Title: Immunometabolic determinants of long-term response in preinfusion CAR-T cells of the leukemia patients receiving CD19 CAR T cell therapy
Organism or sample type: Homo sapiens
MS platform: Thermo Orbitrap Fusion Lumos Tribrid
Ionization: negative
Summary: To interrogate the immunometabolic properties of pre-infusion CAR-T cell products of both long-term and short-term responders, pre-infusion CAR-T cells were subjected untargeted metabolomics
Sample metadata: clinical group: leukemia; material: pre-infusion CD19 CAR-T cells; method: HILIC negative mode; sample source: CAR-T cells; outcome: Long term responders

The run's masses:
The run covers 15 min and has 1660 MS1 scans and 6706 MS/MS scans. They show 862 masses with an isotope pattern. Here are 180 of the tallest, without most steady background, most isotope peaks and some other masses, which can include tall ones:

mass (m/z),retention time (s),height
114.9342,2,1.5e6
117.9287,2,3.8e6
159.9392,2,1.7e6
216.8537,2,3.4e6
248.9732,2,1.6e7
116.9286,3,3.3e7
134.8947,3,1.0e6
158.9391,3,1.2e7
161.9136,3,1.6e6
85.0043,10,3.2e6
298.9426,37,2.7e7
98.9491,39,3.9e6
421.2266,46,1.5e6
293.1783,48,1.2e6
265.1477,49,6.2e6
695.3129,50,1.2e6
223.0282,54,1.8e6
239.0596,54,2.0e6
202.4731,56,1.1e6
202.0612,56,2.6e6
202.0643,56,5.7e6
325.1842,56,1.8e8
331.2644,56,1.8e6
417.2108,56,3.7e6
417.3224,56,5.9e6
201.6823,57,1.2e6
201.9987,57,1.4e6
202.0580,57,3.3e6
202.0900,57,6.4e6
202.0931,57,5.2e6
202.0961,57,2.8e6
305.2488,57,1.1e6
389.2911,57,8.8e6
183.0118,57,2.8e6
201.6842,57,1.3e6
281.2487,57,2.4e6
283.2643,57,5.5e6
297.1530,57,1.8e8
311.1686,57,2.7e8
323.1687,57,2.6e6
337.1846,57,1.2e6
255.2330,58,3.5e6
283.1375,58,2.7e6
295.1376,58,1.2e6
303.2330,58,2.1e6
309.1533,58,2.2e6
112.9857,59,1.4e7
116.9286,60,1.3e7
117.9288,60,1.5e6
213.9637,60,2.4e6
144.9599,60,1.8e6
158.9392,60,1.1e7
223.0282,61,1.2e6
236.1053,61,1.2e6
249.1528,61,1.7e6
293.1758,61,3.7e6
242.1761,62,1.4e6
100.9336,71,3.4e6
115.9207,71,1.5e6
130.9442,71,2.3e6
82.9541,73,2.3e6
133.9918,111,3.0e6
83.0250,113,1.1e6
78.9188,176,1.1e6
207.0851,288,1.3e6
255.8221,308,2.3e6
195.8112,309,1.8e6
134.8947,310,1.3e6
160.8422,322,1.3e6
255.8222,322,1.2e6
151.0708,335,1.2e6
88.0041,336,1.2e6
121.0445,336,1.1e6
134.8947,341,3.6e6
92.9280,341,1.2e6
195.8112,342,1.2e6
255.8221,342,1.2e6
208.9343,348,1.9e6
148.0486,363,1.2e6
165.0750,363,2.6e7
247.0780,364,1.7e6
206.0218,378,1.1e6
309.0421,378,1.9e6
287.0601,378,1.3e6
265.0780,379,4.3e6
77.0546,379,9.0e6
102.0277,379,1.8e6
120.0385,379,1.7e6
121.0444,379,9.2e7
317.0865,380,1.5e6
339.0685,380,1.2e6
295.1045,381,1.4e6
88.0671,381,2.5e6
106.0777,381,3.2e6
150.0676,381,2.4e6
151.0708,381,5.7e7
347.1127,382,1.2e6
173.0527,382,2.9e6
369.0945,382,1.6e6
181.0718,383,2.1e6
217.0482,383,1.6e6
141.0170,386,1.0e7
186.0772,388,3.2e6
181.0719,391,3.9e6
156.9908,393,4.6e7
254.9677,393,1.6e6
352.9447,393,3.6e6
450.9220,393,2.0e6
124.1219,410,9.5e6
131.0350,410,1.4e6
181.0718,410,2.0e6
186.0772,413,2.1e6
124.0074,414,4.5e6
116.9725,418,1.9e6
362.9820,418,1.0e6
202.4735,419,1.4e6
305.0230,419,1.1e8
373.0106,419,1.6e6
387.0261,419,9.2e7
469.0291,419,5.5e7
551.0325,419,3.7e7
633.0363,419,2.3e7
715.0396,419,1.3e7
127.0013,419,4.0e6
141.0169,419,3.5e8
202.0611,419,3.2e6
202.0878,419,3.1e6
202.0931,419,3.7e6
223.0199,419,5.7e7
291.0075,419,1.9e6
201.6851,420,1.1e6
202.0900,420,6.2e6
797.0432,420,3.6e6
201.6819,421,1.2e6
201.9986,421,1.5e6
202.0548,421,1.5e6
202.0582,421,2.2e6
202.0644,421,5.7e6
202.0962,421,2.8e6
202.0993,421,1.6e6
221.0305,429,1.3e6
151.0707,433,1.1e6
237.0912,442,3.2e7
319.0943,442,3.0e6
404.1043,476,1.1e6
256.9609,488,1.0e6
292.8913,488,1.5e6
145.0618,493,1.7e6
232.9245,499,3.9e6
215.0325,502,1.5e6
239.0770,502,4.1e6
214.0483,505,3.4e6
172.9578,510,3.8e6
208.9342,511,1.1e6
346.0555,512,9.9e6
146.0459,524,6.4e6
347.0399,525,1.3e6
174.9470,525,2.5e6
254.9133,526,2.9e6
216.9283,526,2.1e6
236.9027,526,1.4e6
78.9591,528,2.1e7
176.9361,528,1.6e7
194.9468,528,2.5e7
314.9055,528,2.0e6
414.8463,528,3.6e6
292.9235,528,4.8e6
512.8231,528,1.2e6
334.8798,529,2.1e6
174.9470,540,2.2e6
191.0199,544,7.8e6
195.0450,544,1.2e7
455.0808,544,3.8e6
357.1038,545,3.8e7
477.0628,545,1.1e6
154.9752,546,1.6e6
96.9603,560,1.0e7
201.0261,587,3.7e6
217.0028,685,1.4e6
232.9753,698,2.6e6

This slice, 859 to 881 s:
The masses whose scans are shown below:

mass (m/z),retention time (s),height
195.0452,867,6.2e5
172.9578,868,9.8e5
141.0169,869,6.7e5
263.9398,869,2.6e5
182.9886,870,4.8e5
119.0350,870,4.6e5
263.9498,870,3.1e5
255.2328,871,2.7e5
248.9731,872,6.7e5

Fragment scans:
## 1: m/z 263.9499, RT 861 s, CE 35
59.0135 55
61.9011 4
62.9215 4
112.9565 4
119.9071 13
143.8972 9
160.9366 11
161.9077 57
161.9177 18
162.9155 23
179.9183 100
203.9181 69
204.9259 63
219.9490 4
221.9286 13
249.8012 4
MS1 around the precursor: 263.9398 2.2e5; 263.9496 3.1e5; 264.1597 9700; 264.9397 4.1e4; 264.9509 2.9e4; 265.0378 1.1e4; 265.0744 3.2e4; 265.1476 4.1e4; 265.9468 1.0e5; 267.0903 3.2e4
Reads as inorganic or metal-containing ion.

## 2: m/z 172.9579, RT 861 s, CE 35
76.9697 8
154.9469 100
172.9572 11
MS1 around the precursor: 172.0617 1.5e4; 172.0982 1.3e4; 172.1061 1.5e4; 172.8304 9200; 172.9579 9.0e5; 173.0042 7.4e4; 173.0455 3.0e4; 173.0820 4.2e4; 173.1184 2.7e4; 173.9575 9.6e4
Reads as inorganic or metal-containing ion.

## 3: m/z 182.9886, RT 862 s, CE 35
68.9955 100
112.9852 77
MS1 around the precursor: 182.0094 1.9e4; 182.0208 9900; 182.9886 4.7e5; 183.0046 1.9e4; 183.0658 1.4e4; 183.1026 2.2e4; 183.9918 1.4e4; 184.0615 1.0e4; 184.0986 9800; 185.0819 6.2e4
Composition C3HF6O2-; not identified further. Class: Organooxygen compounds. A better scan would help confirm this.
Peak formulas, by exact mass:
- 112.9852: C2F3O2- (loss of CHF3)
- 68.9955: CF3-

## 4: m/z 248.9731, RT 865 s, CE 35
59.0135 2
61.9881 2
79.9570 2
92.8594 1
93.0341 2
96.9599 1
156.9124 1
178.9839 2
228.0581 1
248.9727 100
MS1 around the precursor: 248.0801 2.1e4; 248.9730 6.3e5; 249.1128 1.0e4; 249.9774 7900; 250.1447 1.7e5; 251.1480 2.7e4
Reads as inorganic or metal-containing ion. A better scan would help confirm this.

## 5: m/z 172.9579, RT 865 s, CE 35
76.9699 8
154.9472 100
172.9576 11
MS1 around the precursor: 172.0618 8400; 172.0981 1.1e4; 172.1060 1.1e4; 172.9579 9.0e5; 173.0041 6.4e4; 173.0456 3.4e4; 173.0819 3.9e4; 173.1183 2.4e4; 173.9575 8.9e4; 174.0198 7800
Reads as inorganic or metal-containing ion.

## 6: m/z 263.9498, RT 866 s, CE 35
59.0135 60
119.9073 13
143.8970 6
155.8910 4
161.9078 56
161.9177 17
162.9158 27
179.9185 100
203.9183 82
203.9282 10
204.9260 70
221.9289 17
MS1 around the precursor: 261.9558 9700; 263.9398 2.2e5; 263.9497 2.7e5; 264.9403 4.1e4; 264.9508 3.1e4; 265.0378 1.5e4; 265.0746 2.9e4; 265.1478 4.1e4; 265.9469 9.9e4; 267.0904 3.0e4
Reads as inorganic or metal-containing ion.

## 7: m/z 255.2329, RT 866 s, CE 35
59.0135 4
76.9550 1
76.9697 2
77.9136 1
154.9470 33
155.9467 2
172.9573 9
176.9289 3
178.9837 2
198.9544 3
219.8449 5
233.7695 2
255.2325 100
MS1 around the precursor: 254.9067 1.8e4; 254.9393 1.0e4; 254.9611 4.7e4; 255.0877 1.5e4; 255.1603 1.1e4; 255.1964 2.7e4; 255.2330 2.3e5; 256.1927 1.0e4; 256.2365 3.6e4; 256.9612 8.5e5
Composition C16H31O2-; not identified further.

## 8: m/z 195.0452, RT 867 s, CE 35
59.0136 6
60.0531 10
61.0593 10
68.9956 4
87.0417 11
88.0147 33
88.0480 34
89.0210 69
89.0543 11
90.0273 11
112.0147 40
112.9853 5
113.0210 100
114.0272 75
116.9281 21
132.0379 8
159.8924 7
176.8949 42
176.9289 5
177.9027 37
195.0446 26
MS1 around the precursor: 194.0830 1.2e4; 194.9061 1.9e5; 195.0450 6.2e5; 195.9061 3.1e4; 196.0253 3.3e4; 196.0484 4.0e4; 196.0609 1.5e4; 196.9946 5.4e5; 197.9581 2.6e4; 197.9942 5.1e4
Best ion formula, uncertain: C5H11N2O4S-. The call may need more than this one scan. Some main peaks are unassigned, so the spectrum may be mixed.

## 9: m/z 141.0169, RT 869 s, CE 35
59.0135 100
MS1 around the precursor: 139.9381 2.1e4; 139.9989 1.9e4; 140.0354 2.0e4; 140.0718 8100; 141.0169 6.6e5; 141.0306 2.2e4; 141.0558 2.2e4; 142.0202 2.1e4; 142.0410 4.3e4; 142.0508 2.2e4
Ion C4H6NaO4-, likely [M+Na-2H]- of C4H8O4; structure open. Another ion of the same compound would help confirm this.
Peak formulas, by exact mass:
- 59.0135: C2H3O2- (loss of C2H3NaO2)

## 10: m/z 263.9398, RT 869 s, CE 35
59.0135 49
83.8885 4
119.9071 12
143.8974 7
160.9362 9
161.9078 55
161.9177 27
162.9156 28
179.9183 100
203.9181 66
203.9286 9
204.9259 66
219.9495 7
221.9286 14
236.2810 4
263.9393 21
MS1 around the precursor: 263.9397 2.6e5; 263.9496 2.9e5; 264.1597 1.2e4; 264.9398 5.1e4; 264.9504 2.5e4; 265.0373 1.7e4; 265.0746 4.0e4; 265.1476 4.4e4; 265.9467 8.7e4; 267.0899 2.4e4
Reads as inorganic or metal-containing ion. The spectrum may be mixed.

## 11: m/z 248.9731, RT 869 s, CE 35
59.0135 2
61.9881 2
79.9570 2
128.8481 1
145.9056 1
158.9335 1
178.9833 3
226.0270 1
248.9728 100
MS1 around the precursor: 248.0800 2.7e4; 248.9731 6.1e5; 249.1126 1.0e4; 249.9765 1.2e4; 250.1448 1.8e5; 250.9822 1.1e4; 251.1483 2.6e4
Reads as inorganic or metal-containing ion. A better scan would help confirm this.

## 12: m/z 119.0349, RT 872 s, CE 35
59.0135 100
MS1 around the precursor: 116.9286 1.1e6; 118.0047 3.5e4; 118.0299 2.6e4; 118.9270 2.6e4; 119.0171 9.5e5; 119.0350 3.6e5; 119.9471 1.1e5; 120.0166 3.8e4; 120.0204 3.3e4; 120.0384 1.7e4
Composition C4H7O4-; not identified further. The spectrum may be mixed.
Peak formulas, by exact mass:
- 59.0135: C2H3O2- (loss of C2H4O2)

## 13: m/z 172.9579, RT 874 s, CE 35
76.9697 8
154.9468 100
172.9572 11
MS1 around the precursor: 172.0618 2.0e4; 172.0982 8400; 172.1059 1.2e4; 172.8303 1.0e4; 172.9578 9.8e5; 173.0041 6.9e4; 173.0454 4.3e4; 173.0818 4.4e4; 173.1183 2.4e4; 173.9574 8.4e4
Reads as inorganic or metal-containing ion.

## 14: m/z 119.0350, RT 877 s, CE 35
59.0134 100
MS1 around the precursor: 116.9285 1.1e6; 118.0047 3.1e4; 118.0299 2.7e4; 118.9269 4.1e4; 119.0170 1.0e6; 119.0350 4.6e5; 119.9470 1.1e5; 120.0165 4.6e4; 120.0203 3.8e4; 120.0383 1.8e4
Composition C4H7O4-; not identified further. The spectrum may be mixed.
Peak formulas, by exact mass:
- 59.0134: C2H3O2- (loss of C2H4O2)

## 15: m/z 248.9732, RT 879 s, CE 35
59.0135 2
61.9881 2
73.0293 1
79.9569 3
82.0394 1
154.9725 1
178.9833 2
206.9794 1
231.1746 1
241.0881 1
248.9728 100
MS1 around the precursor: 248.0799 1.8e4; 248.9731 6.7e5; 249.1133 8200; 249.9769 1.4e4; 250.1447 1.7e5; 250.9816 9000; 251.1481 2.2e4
Reads as inorganic or metal-containing ion. A better scan would help confirm this.

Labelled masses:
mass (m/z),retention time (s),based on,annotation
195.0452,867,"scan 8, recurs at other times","tentatively C5H11N2O4S- (the spectrum may be mixed) (perhaps background, or a peak's tail)"
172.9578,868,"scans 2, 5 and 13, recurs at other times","probably an inorganic or metal-containing ion (perhaps background, or a peak's tail)"
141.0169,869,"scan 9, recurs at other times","probably C4H8O4 [M+Na-2H]- (perhaps background, or a peak's tail)"
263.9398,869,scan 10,probably an inorganic or metal-containing ion
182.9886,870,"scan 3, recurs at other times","probably C3HF6O2- (perhaps background, or a peak's tail)"
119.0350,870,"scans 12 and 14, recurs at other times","C4H7O4- (the spectrum may be mixed) (perhaps background, or a peak's tail)"
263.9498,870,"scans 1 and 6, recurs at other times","probably an inorganic or metal-containing ion (perhaps background, or a peak's tail)"
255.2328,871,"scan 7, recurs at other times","probably C16H31O2- (perhaps background, or a peak's tail)"
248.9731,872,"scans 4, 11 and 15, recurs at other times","probably an inorganic or metal-containing ion (perhaps background, or a peak's tail)"